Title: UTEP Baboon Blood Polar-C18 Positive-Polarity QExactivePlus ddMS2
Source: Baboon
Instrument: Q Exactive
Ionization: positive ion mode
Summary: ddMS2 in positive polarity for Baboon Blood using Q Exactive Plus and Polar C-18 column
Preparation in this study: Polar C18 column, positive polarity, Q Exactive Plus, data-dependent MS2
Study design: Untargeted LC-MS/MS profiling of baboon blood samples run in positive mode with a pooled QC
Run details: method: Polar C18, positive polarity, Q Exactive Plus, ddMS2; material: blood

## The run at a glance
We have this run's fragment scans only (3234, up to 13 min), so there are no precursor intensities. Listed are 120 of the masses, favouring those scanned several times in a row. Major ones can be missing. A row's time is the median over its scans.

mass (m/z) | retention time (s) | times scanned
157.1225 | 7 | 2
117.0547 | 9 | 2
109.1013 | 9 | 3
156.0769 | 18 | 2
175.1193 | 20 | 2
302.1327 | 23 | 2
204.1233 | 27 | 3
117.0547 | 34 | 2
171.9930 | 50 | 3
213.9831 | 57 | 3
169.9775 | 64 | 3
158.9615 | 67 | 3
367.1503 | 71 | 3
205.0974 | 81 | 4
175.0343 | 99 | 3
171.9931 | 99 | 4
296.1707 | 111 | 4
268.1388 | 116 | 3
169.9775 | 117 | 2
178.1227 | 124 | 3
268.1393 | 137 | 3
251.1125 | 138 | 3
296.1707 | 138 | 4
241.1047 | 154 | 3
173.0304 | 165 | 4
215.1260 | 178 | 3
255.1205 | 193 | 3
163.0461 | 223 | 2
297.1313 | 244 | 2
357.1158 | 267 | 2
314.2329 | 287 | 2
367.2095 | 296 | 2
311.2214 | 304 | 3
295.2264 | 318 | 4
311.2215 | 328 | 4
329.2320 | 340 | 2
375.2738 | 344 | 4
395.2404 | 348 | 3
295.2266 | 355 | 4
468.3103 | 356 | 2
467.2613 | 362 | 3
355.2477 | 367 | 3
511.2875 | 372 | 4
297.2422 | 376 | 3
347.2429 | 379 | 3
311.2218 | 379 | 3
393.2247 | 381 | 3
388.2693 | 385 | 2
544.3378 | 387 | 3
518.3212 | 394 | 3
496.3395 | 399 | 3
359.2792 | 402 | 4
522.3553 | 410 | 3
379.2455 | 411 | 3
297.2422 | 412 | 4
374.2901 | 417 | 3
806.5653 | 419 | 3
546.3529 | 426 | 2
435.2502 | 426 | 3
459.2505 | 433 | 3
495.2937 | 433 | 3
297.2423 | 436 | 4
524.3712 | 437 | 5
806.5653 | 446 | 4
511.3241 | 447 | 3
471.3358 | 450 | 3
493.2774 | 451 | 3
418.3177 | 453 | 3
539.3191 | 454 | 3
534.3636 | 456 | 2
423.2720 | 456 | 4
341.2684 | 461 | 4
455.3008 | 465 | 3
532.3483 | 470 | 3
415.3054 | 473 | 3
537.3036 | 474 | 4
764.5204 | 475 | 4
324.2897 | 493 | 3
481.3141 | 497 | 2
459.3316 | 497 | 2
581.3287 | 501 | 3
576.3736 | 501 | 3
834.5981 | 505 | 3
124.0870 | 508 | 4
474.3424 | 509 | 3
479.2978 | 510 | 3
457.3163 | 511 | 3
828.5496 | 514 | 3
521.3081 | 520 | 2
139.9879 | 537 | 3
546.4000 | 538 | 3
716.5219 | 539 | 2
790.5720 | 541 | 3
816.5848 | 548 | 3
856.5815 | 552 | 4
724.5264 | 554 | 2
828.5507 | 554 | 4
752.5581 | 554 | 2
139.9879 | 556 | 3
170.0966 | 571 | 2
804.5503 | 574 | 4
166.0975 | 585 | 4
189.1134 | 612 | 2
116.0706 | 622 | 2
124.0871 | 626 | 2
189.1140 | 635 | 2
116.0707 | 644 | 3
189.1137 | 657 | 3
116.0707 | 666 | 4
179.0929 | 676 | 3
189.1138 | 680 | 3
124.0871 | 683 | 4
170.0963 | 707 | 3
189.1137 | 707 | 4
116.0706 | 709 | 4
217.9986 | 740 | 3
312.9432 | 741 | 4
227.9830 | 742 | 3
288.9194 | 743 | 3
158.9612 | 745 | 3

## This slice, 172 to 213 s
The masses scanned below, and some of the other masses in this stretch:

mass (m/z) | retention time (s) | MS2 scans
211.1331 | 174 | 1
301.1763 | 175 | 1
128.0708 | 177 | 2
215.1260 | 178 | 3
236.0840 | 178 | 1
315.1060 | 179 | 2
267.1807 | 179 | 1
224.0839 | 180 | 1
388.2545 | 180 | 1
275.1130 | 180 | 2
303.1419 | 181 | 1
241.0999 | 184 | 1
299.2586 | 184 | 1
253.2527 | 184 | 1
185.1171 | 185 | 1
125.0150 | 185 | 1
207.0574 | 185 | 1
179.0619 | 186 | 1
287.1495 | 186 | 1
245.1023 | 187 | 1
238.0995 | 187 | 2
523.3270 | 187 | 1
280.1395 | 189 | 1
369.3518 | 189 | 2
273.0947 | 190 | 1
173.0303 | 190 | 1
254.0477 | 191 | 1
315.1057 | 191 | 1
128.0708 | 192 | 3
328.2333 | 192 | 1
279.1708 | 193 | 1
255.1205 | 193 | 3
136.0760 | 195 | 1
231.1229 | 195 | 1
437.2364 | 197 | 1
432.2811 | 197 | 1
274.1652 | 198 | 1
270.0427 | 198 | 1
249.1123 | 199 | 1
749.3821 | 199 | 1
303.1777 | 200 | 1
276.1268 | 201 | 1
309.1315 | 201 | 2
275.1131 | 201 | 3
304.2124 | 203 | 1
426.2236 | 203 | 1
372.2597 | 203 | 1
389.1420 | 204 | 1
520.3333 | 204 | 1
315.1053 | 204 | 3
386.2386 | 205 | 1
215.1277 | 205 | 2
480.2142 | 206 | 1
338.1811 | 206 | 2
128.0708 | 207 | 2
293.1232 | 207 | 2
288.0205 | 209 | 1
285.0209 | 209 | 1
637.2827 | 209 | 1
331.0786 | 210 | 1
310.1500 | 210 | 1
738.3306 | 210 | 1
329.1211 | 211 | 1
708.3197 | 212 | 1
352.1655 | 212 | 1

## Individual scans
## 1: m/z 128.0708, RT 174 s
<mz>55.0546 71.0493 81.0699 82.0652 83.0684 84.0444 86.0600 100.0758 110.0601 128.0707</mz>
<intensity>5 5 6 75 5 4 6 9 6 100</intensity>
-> Composition C6H10NO2+; not identified further. Confidence 1.00. Likely class: Carboxylic acids and derivatives.
Peaks:
55.0546 = C4H7+
71.0493 = C4H7O+
82.0652 = C5H8N+
84.0444 = C4H6NO+
86.0600 = C4H8NO+
100.0758 = C5H10NO+
110.0601 = C6H8NO+
128.0707 = C6H10NO2+ (precursor)

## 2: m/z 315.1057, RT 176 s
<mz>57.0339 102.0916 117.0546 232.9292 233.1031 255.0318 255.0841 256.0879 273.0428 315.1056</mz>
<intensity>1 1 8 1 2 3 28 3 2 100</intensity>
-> Ion C12H20NaO8+, likely [M+Na]+ of C12H20O8; structure open. Confidence 0.97. Likely class: Glycerolipids.
Peaks:
57.0339 = C3H5O+
117.0546 = C5H9O3+
233.1031 = C10H17O6+
255.0841 = C10H16NaO6+
315.1056 = C12H20NaO8+ (precursor)

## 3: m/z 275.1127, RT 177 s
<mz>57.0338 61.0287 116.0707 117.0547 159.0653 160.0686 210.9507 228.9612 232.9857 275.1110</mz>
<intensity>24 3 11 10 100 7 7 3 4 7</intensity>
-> Tentative composition C12H19O7+. The call may need more than this one scan. Confidence 0.59.
Peaks:
57.0338 = C3H5O+
117.0547 = C5H9O3+
159.0653 = C7H11O4+
275.1110 = C12H19O7+ (precursor)

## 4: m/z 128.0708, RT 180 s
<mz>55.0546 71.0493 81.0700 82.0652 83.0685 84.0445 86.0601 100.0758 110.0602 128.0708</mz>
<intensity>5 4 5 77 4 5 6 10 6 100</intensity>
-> Composition C6H10NO2+; not identified further. Confidence 1.00. Likely class: Carboxylic acids and derivatives.
Peaks:
55.0546 = C4H7+
71.0493 = C4H7O+
82.0652 = C5H8N+
84.0445 = C4H6NO+
86.0601 = C4H8NO+
100.0758 = C5H10NO+
110.0602 = C6H8NO+
128.0708 = C6H10NO2+ (precursor)

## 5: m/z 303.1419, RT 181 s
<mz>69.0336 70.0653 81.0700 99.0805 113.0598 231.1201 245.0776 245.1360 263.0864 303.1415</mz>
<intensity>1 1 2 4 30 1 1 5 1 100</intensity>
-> Formula candidates: C12H24NaO7+, score 0.13; C18H23O2S+, score 0.11. Low-mass fragments fit 113.0598 C6H9O2+, 99.0805 C6H11O+, 81.0700 C6H9+.

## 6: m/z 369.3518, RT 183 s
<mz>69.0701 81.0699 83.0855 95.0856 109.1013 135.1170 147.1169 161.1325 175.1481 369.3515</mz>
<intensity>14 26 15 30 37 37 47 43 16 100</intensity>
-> Composition C27H45+; not identified further. Confidence 1.00. Likely class: Steroids and steroid derivatives.
Peaks:
69.0701 = C5H9+
81.0699 = C6H9+
83.0855 = C6H11+
95.0856 = C7H11+
109.1013 = C8H13+
135.1170 = C10H15+
147.1169 = C11H15+
161.1325 = C12H17+
175.1481 = C13H19+
369.3515 = C27H45+ (precursor)

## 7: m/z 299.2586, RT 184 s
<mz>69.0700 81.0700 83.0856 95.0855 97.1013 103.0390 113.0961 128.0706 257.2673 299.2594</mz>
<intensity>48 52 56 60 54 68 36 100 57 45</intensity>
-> Composition C18H35O3+; not identified further. Confidence 1.00.
Peaks:
69.0700 = C5H9+
81.0700 = C6H9+
83.0856 = C6H11+
95.0855 = C7H11+
97.1013 = C7H13+
103.0390 = C4H7O3+
113.0961 = C7H13O+
299.2594 = C18H35O3+ (precursor)
Candidates, with the chance of each:
FA 18:1+1O, CCCCCCCCC1OC1CCCCCCCC(=O)O as [M+H]+: 0.11
6,7-dihydroxyoctadecanoic acid, CCCCCCCCCCCC(O)C(O)CCCCC(=O)O as [M+H-H2O]+: 0.04
2,12-dihydroxyoctadecanoic acid, CCCCCCC(O)CCCCCCCCCC(O)C(=O)O as [M+H-H2O]+: 0.04
other: 0.81

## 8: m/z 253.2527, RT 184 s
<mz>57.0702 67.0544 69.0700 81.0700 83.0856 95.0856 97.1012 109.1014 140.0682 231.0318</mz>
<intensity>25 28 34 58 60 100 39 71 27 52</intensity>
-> Ion C17H33O+, likely [M+H]+ of C17H32O; structure open. Confidence 0.80.
Peaks:
57.0702 = C4H9+
67.0544 = C5H7+
69.0700 = C5H9+
81.0700 = C6H9+
83.0856 = C6H11+
95.0856 = C7H11+
97.1012 = C7H13+
109.1014 = C8H13+

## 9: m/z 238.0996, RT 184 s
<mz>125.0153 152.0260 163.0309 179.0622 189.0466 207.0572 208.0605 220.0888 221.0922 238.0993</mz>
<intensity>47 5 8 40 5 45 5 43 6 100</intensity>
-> Best structure, with high confidence: Ketamine, CNC1(c2ccccc2Cl)CCCCC1=O (C13H16ClNO, [M+H]+). Confidence 0.95. Likely class: Benzene and substituted derivatives.
Peaks:
125.0153 = C7H6Cl+ chlorobenzyl
152.0260 = C8H7ClN+
163.0309 = C10H8Cl+
179.0622 = C11H12Cl+
189.0466 = C12H10Cl+
207.0572 = C12H12ClO+
220.0888 = C13H15ClN+
238.0993 = C13H17ClNO+ (precursor)
Candidates for C13H16ClNO [M+H]+, with the chance of each:
Ketamine, CNC1(c2ccccc2Cl)CCCCC1=O: 0.95
other: 0.05

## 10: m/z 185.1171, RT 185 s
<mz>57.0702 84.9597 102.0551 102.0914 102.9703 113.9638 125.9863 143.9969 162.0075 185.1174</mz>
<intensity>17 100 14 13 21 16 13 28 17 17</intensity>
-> Tentative composition C10H17O3+. Much of the strong signal is not assigned to this ion.

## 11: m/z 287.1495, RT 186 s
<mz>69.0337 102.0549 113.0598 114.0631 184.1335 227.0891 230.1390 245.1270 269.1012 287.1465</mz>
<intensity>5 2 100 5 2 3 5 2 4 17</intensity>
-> Tentative composition C14H23O6+. Another ion of the same compound would help confirm this. Confidence 0.87.
Peaks:
69.0337 = C4H5O+
113.0598 = C6H9O2+
287.1465 = C14H23O6+ (precursor)

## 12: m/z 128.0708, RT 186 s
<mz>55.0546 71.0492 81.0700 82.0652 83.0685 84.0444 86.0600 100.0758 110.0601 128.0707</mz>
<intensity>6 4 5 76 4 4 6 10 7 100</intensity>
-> Composition C6H10NO2+; not identified further. Confidence 1.00. Likely class: Carboxylic acids and derivatives.
Peaks:
55.0546 = C4H7+
71.0492 = C4H7O+
82.0652 = C5H8N+
84.0444 = C4H6NO+
86.0600 = C4H8NO+
100.0758 = C5H10NO+
110.0601 = C6H8NO+
128.0707 = C6H10NO2+ (precursor)

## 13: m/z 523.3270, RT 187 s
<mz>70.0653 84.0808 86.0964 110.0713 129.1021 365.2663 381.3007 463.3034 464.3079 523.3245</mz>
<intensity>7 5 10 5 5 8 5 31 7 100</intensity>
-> Low-mass fragments fit 129.1021 C6H13N2O+, 110.0713 C5H8N3+, 86.0964 C5H12N+, 84.0808 C5H10N+, 70.0653 C4H8N+.

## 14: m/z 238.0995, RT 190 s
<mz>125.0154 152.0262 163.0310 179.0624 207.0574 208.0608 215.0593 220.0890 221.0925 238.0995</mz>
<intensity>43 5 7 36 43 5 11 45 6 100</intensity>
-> Best structure, with high confidence: Ketamine, CNC1(c2ccccc2Cl)CCCCC1=O (C13H16ClNO, [M+H]+). Confidence 0.93. Likely class: Benzene and substituted derivatives.
Peaks:
125.0154 = C7H6Cl+ chlorobenzyl
152.0262 = C8H7ClN+
163.0310 = C10H8Cl+
179.0624 = C11H12Cl+
207.0574 = C12H12ClO+
220.0890 = C13H15ClN+
238.0995 = C13H17ClNO+ (precursor)
Candidates for C13H16ClNO [M+H]+, with the chance of each:
Ketamine, CNC1(c2ccccc2Cl)CCCCC1=O: 0.93
other: 0.07

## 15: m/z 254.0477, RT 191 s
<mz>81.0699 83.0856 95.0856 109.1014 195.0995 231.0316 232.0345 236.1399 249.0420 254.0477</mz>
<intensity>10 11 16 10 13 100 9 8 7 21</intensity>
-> Low-mass fragments fit 95.0856 C7H11+, 81.0699 C6H9+.

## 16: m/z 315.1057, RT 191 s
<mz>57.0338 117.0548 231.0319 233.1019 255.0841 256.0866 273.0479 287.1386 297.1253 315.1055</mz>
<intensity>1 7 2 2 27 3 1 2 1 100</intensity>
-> Ion C12H20NaO8+, likely [M+Na]+ of C12H20O8; structure open. Confidence 0.96. Likely class: Glycerolipids.
Peaks:
57.0338 = C3H5O+
117.0548 = C5H9O3+
233.1019 = C10H17O6+
255.0841 = C10H16NaO6+
315.1055 = C12H20NaO8+ (precursor)
Candidates for C12H20O8 [M+Na]+, with the chance of each:
[3-(2,3-diacetyloxypropoxy)-2-hydroxypropyl] acetate, CC(=O)OCC(O)COCC(COC(C)=O)OC(C)=O: 0.33
CC(=O)OCC(COCC(CO)OC(C)=O)OC(C)=O: 0.16
[2-(2,3-diacetyloxypropoxy)-3-hydroxypropyl] acetate, CC(=O)OCC(CO)OCC(COC(C)=O)OC(C)=O: 0.09
[3-acetyloxy-2-(2-acetyloxy-1-methoxyethoxy)propyl] acetate, COC(COC(C)=O)OC(COC(C)=O)COC(C)=O: 0.03
other: 0.39

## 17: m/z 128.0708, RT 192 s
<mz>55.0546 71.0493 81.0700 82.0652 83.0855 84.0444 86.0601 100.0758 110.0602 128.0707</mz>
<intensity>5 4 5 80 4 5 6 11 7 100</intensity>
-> Composition C6H10NO2+; not identified further. Confidence 1.00. Likely class: Carboxylic acids and derivatives.
Peaks:
55.0546 = C4H7+
71.0493 = C4H7O+
82.0652 = C5H8N+
84.0444 = C4H6NO+
86.0601 = C4H8NO+
100.0758 = C5H10NO+
110.0602 = C6H8NO+
128.0707 = C6H10NO2+ (precursor)

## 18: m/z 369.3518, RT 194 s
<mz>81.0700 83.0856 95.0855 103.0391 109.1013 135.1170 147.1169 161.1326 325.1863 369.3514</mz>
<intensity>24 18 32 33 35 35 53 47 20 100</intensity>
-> Tentatively 5-beta-cholestan-3-beta,6-beta-diol, CC(C)CCCC(C)C1CCC2C3CC(O)C4CC(O)CCC4(C)C3CCC12C or a related isomer (C27H48O2, [M+H-2H2O]+). Confidence 0.66. Likely class: Steroids and steroid derivatives.
Peaks:
81.0700 = C6H9+
83.0856 = C6H11+
95.0855 = C7H11+
109.1013 = C8H13+
135.1170 = C10H15+
147.1169 = C11H15+
161.1326 = C12H17+
369.3514 = C27H45+ (precursor)

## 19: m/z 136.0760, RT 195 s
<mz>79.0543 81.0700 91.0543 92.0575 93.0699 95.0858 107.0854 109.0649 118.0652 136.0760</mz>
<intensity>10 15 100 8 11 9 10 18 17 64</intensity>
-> Composition C8H10NO+; not identified further. Confidence 1.00.
Peaks:
79.0543 = C6H7+
81.0700 = C6H9+
91.0543 = C7H7+
93.0699 = C7H9+
109.0649 = C7H9O+
118.0652 = C8H8N+
136.0760 = C8H10NO+ (precursor)

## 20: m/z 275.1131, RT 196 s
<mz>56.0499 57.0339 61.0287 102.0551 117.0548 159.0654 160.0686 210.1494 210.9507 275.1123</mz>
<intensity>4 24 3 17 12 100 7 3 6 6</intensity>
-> Composition C12H19O7+; not identified further. Possibly formed in the source. Confidence 0.92.
Peaks:
57.0339 = C3H5O+
117.0548 = C5H9O3+
159.0654 = C7H11O4+
275.1123 = C12H19O7+ (precursor)

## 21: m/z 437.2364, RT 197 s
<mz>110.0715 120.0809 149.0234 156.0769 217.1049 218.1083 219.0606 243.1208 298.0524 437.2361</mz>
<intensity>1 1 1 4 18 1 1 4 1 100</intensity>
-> Low-mass fragments fit 156.0769 C6H10N3O2+, 120.0809 C8H10N+, 110.0715 C5H8N3+.

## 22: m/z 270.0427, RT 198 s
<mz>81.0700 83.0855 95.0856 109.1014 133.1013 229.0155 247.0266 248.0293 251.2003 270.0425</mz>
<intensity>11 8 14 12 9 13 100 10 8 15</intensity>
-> Low-mass fragments fit 95.0856 C7H11+, 81.0700 C6H9+.

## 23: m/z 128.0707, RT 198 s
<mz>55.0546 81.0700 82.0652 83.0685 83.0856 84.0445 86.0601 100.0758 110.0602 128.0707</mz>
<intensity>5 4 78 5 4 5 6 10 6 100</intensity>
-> Composition C6H10NO2+; not identified further. Confidence 1.00. Likely class: Carboxylic acids and derivatives.
Peaks:
55.0546 = C4H7+
82.0652 = C5H8N+
84.0445 = C4H6NO+
86.0601 = C4H8NO+
100.0758 = C5H10NO+
110.0602 = C6H8NO+
128.0707 = C6H10NO2+ (precursor)

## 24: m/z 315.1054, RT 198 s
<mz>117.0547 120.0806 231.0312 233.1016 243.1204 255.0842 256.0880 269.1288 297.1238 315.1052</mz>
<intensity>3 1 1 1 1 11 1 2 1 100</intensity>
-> Ion C12H20NaO8+, likely [M+Na]+ of C12H20O8; structure open. Confidence 0.95. Likely class: Glycerolipids.
Peaks:
117.0547 = C5H9O3+
233.1016 = C10H17O6+
243.1204 = C10H20NaO5+
255.0842 = C10H16NaO6+
315.1052 = C12H20NaO8+ (precursor)
Candidates for C12H20O8 [M+Na]+, with the chance of each:
[3-(2,3-diacetyloxypropoxy)-2-hydroxypropyl] acetate, CC(=O)OCC(O)COCC(COC(C)=O)OC(C)=O: 0.23
CC(=O)OCC(COCC(CO)OC(C)=O)OC(C)=O: 0.16
[2-(2,3-diacetyloxypropoxy)-3-hydroxypropyl] acetate, CC(=O)OCC(CO)OCC(COC(C)=O)OC(C)=O: 0.08
other: 0.53

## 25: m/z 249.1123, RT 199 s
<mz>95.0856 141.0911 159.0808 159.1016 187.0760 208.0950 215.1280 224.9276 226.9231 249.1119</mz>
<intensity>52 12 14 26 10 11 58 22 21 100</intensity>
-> Tentative composition C14H17O4+.

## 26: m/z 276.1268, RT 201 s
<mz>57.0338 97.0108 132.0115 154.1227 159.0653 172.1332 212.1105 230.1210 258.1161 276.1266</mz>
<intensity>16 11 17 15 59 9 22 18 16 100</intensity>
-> Tentatively 2-(7-carboxyheptyl)-1,3-thiazolidine-4-carboxylic acid, O=C(O)CCCCCCCC1NC(C(=O)O)CS1 (C12H21NO4S, [M+H]+). Confidence 0.64. Likely class: Carboxylic acids and derivatives.
Peaks:
57.0338 = C3H5O+
97.0108 = C5H5S+
132.0115 = C4H6NO2S+
154.1227 = C9H16NO+
159.0653 = C7H11O4+
172.1332 = C9H18NO2+
212.1105 = C11H18NOS+
230.1210 = C11H20NO2S+
258.1161 = C12H20NO3S+
276.1266 = C12H22NO4S+ (precursor)
Candidates for C12H21NO4S [M+H]+, with the chance of each:
2-(7-carboxyheptyl)-1,3-thiazolidine-4-carboxylic acid, O=C(O)CCCCCCCC1NC(C(=O)O)CS1: 0.64
other: 0.36

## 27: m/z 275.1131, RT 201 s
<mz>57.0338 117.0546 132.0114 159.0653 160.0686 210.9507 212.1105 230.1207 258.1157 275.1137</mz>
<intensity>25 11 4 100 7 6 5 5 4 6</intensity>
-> Composition C12H19O7+; not identified further. Possibly formed in the source. Confidence 0.92.
Peaks:
57.0338 = C3H5O+
117.0546 = C5H9O3+
159.0653 = C7H11O4+
275.1137 = C12H19O7+ (precursor)

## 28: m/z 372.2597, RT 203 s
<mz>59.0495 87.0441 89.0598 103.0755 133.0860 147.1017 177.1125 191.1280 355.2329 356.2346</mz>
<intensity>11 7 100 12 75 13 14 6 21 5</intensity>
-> Ion C16H38NO8+, likely [M+NH4]+ of C16H34O8; structure open. Confidence 0.99. Likely class: Organooxygen compounds.
Peaks:
59.0495 = C3H7O+
87.0441 = C4H7O2+
89.0598 = C4H9O2+
103.0755 = C5H11O2+
133.0860 = C6H13O3+
147.1017 = C7H15O3+
177.1125 = C8H17O4+
191.1280 = C9H19O4+
355.2329 = C16H35O8+
Candidates for C16H34O8 [M+NH4]+, with the chance of each:
COCCOCCOCCOCCOCCOCCOCCOC: 0.08
CC(O)COC(C)COCCOCCOCCOCCOCCO (in silico): 0.06
OCCCOCCOCCOCCOCCOCCOCCCO: 0.04
other: 0.82

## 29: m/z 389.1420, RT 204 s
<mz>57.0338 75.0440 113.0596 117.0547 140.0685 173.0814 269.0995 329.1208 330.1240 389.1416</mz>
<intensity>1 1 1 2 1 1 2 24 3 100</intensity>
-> Ion C15H26NaO10+, likely [M+Na]+ of C15H26O10; structure open. Confidence 0.98.
Peaks:
57.0338 = C3H5O+
117.0547 = C5H9O3+
269.0995 = C11H18NaO6+
329.1208 = C13H22NaO8+
389.1416 = C15H26NaO10+ (precursor)
Candidates for C15H26O10 [M+Na]+, with the chance of each:
CC(=O)OCC(O)COCC(COCC(O)COC(C)=O)OC(C)=O: 0.19
CC(=O)OCC(COCC(COCC(O)CO)OC(C)=O)OC(C)=O (in silico): 0.13
CC(=O)OCC(CO)OCC(CO)OCC(COC(C)=O)OC(C)=O: 0.06
other: 0.62

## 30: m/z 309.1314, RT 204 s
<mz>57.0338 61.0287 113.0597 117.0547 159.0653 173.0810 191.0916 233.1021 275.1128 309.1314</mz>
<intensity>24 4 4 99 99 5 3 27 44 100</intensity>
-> Tentatively C=C(C)C(=O)OCCOCCOCCOC(=O)C(=C)C (C14H22O6, [M+Na]+). Another ion of the same compound would help confirm this. Confidence 0.50.
Peaks:
57.0338 = C3H5O+
117.0547 = C5H9O3+
159.0653 = C7H11O4+
173.0810 = C8H13O4+
233.1021 = C10H17O6+
309.1314 = C14H22NaO6+ (precursor)

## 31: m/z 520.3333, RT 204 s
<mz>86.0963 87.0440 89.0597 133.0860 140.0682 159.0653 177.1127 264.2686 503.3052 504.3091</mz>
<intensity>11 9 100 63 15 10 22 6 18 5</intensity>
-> Composition C22H50NO12+; not identified further. Confidence 0.98. Likely class: Organooxygen compounds.
Peaks:
87.0440 = C4H7O2+
89.0597 = C4H9O2+
133.0860 = C6H13O3+
159.0653 = C7H11O4+
177.1127 = C8H17O4+
264.2686 = C18H34N+
503.3052 = C22H47O12+

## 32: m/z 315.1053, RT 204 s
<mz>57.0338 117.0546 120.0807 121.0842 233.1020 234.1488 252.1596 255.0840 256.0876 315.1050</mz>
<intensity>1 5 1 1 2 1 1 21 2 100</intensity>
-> Ion C12H20NaO8+, likely [M+Na]+ of C12H20O8; structure open. Confidence 0.99. Likely class: Glycerolipids.
Peaks:
57.0338 = C3H5O+
117.0546 = C5H9O3+
233.1020 = C10H17O6+
255.0840 = C10H16NaO6+
315.1050 = C12H20NaO8+ (precursor)
Candidates for C12H20O8 [M+Na]+, with the chance of each:
[3-(2,3-diacetyloxypropoxy)-2-hydroxypropyl] acetate, CC(=O)OCC(O)COCC(COC(C)=O)OC(C)=O: 0.23
CC(=O)OCC(COCC(CO)OC(C)=O)OC(C)=O: 0.16
[2-(2,3-diacetyloxypropoxy)-3-hydroxypropyl] acetate, CC(=O)OCC(CO)OCC(COC(C)=O)OC(C)=O: 0.08
other: 0.53

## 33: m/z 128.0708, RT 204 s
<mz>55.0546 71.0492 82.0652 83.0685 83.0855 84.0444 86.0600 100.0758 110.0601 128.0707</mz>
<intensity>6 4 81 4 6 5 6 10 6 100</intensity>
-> Composition C6H10NO2+; not identified further. Confidence 1.00. Likely class: Carboxylic acids and derivatives.
Peaks:
55.0546 = C4H7+
71.0492 = C4H7O+
82.0652 = C5H8N+
84.0444 = C4H6NO+
86.0600 = C4H8NO+
100.0758 = C5H10NO+
110.0601 = C6H8NO+
128.0707 = C6H10NO2+ (precursor)

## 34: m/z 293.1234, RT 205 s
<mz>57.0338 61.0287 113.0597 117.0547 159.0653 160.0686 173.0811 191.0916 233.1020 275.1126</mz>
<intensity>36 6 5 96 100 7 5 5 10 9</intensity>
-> Ion C12H21O8+, likely [M+H]+ of C12H20O8; structure open. Confidence 1.00. Likely class: Glycerolipids.
Peaks:
57.0338 = C3H5O+
61.0287 = C2H5O2+
113.0597 = C6H9O2+
117.0547 = C5H9O3+
159.0653 = C7H11O4+
173.0811 = C8H13O4+
191.0916 = C8H15O5+
233.1020 = C10H17O6+
275.1126 = C12H19O7+
Candidates for C12H20O8 [M+H]+, with the chance of each:
[3-(2,3-diacetyloxypropoxy)-2-hydroxypropyl] acetate, CC(=O)OCC(O)COCC(COC(C)=O)OC(C)=O: 0.18
CC(=O)OCC(COCC(CO)OC(C)=O)OC(C)=O: 0.15
[2-(2,3-diacetyloxypropoxy)-3-hydroxypropyl] acetate, CC(=O)OCC(CO)OCC(COC(C)=O)OC(C)=O: 0.10
other: 0.57

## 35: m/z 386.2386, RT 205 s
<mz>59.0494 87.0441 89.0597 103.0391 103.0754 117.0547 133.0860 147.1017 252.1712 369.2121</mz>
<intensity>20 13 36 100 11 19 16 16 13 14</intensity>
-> Ion C16H36NO9+, likely [M+NH4]+ of C16H32O9; structure open. Confidence 0.96.
Peaks:
59.0494 = C3H7O+
87.0441 = C4H7O2+
89.0597 = C4H9O2+
103.0391 = C4H7O3+
103.0754 = C5H11O2+
117.0547 = C5H9O3+
133.0860 = C6H13O3+
147.1017 = C7H15O3+
252.1712 = C15H24O3+•
369.2121 = C16H33O9+
Candidates for C16H32O9 [M+NH4]+, with the chance of each:
COCCOCCOCCOCCOCCOCCOCC(=O)OC: 0.50
COCCOCCOCCOCCOCCOCCOCCC(=O)O: 0.08
other: 0.42

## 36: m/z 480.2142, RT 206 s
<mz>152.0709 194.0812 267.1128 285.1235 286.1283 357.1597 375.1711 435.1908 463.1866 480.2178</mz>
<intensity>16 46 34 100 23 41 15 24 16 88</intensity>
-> Formula candidates: C26H30N3O6+, score 0.24. Neutral losses: NH3 to 463.1866. Low-mass fragments fit 152.0709 C8H10NO2+.

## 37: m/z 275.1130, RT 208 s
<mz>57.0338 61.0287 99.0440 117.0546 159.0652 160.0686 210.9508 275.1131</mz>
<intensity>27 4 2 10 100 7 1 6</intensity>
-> Tentative composition C12H19O7+. Possibly formed in the source. Confidence 0.84.
Peaks:
57.0338 = C3H5O+
117.0546 = C5H9O3+
159.0652 = C7H11O4+
275.1131 = C12H19O7+ (precursor)

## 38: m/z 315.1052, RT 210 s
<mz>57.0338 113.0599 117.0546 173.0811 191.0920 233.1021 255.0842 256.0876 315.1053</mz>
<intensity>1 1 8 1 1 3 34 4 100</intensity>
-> Ion C12H20NaO8+, likely [M+Na]+ of C12H20O8; structure open. Confidence 1.00.
Peaks:
113.0599 = C6H9O2+
117.0546 = C5H9O3+
173.0811 = C8H13O4+
233.1021 = C10H17O6+
255.0842 = C10H16NaO6+
315.1053 = C12H20NaO8+ (precursor)
Candidates for C12H20O8 [M+Na]+, with the chance of each:
[3-(2,3-diacetyloxypropoxy)-2-hydroxypropyl] acetate, CC(=O)OCC(O)COCC(COC(C)=O)OC(C)=O: 0.33
CC(=O)OCC(COCC(CO)OC(C)=O)OC(C)=O: 0.16
[2-(2,3-diacetyloxypropoxy)-3-hydroxypropyl] acetate, CC(=O)OCC(CO)OCC(COC(C)=O)OC(C)=O: 0.09
[3-acetyloxy-2-(2-acetyloxy-1-methoxyethoxy)propyl] acetate, COC(COC(C)=O)OC(COC(C)=O)COC(C)=O: 0.03
other: 0.39

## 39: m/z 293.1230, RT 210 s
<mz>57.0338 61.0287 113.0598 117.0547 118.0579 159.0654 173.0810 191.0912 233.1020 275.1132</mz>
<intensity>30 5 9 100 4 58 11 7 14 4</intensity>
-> Ion C12H21O8+, likely [M+H]+ of C12H20O8; structure open. Confidence 1.00. Likely class: Glycerolipids.
Peaks:
57.0338 = C3H5O+
61.0287 = C2H5O2+
113.0598 = C6H9O2+
117.0547 = C5H9O3+
159.0654 = C7H11O4+
173.0810 = C8H13O4+
191.0912 = C8H15O5+
233.1020 = C10H17O6+
275.1132 = C12H19O7+
Candidates for C12H20O8 [M+H]+, with the chance of each:
[3-(2,3-diacetyloxypropoxy)-2-hydroxypropyl] acetate, CC(=O)OCC(O)COCC(COC(C)=O)OC(C)=O: 0.18
CC(=O)OCC(COCC(CO)OC(C)=O)OC(C)=O: 0.15
[2-(2,3-diacetyloxypropoxy)-3-hydroxypropyl] acetate, CC(=O)OCC(CO)OCC(COC(C)=O)OC(C)=O: 0.10
other: 0.57

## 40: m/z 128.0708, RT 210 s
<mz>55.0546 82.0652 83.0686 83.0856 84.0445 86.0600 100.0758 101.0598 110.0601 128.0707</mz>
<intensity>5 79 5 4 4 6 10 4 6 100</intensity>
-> Composition C6H10NO2+; not identified further. Confidence 1.00. Likely class: Carboxylic acids and derivatives.
Peaks:
55.0546 = C4H7+
82.0652 = C5H8N+
84.0445 = C4H6NO+
86.0600 = C4H8NO+
100.0758 = C5H10NO+
101.0598 = C5H9O2+
110.0601 = C6H8NO+
128.0707 = C6H10NO2+ (precursor)

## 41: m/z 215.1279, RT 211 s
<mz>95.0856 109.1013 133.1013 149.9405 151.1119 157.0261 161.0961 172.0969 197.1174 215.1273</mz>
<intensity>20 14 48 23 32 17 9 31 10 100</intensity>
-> Ion C11H19O4+, likely [M+H]+ of C11H18O4; structure open. Confidence 0.92.
Peaks:
95.0856 = C7H11+
109.1013 = C8H13+
133.1013 = C10H13+
151.1119 = C10H15O+
161.0961 = C11H13O+
197.1174 = C11H17O3+
215.1273 = C11H19O4+ (precursor)

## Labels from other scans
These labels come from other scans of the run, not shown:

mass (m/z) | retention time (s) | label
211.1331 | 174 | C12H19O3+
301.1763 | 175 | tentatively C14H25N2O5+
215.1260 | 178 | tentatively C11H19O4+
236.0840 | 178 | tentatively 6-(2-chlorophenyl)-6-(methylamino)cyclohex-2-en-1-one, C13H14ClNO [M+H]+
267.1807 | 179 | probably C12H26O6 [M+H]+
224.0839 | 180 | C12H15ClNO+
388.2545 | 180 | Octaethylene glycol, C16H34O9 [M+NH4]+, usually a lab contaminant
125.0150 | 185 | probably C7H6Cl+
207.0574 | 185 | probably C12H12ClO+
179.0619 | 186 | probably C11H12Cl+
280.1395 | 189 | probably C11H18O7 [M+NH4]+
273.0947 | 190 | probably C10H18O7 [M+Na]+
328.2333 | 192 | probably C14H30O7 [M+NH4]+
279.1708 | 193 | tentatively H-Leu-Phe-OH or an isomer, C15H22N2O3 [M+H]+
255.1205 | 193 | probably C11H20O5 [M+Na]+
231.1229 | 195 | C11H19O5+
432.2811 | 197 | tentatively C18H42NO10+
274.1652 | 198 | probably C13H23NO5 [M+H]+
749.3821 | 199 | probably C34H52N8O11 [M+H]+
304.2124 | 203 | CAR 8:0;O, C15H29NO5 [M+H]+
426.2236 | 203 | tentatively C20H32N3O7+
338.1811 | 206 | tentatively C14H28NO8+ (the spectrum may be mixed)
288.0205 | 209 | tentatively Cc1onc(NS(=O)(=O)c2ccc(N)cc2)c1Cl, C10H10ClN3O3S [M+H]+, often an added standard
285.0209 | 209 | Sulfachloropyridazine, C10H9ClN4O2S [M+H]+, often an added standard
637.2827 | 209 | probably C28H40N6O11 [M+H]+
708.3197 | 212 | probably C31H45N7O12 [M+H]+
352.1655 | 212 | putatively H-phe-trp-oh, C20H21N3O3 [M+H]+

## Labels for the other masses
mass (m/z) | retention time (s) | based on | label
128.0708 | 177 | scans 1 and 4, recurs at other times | C6H10NO2+ (perhaps background, or a peak's tail)
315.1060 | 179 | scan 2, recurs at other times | probably C12H20O8 [M+Na]+ (perhaps background, or a peak's tail)
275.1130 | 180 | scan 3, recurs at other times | tentatively C12H19O7+ (perhaps background, or a peak's tail)
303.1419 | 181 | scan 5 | unknown
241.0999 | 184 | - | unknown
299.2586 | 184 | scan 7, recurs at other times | C18H35O3+ (perhaps background, or a peak's tail)
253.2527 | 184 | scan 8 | probably C17H32O [M+H]+
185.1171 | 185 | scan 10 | tentatively C10H17O3+ (the spectrum may be mixed)
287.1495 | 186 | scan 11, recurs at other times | tentatively C14H23O6+ (perhaps background, or a peak's tail)
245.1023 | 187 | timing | probably [M+H-H2O]+ of the molecule that gives 280.1395 (C11H18O7)
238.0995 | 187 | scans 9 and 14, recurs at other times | Ketamine, C13H16ClNO [M+H]+ (perhaps background, or a peak's tail)
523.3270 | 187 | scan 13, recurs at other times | unknown (perhaps background, or a peak's tail)
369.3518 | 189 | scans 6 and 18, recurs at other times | tentatively 5-beta-cholestan-3-beta,6-beta-diol or an isomer, C27H48O2 [M+H-2H2O]+ (perhaps background, or a peak's tail)
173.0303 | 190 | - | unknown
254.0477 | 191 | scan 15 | unknown
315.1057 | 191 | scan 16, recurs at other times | probably C12H20O8 [M+Na]+ (perhaps background, or a peak's tail)
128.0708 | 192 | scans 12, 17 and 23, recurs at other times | C6H10NO2+ (perhaps background, or a peak's tail)
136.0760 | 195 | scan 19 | C8H10NO+
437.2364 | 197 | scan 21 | unknown
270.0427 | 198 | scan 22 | unknown
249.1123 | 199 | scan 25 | tentatively C14H17O4+
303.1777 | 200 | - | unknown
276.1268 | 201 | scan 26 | tentatively 2-(7-carboxyheptyl)-1,3-thiazolidine-4-carboxylic acid, C12H21NO4S [M+H]+
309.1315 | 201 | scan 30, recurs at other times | tentatively C=C(C)C(=O)OCCOCCOCCOC(=O)C(=C)C, C14H22O6 [M+Na]+, usually a lab contaminant (perhaps background, or a peak's tail)
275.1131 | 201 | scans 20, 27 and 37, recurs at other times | probably C12H19O7+ (perhaps background, or a peak's tail)
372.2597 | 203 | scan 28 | probably C16H34O8 [M+NH4]+
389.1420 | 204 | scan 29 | probably C15H26O10 [M+Na]+
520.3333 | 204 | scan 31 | C22H50NO12+
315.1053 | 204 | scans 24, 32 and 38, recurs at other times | probably C12H20O8 [M+Na]+ (perhaps background, or a peak's tail)
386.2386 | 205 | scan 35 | probably C16H32O9 [M+NH4]+
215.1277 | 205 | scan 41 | probably C11H18O4 [M+H]+
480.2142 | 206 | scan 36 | unknown
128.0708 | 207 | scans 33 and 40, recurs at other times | C6H10NO2+ (perhaps background, or a peak's tail)
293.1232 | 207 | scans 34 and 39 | probably C12H20O8 [M+H]+
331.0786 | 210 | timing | probably [M+K]+ of the molecule that gives 293.1232 (C12H20O8)
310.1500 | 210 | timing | probably [M+NH4]+ of the molecule that gives 293.1232 (C12H20O8)
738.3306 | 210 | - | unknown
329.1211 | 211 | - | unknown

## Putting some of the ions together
- At 189 s, 2 masses probably come from one molecule, C11H18O7: 280.1395 [M+NH4]+ and 245.1023 [M+H-H2O]+.
- At 207 s, 3 masses probably come from one molecule, C12H20O8: 293.1232 [M+H]+, 310.1500 [M+NH4]+ and 331.0786 [M+K]+.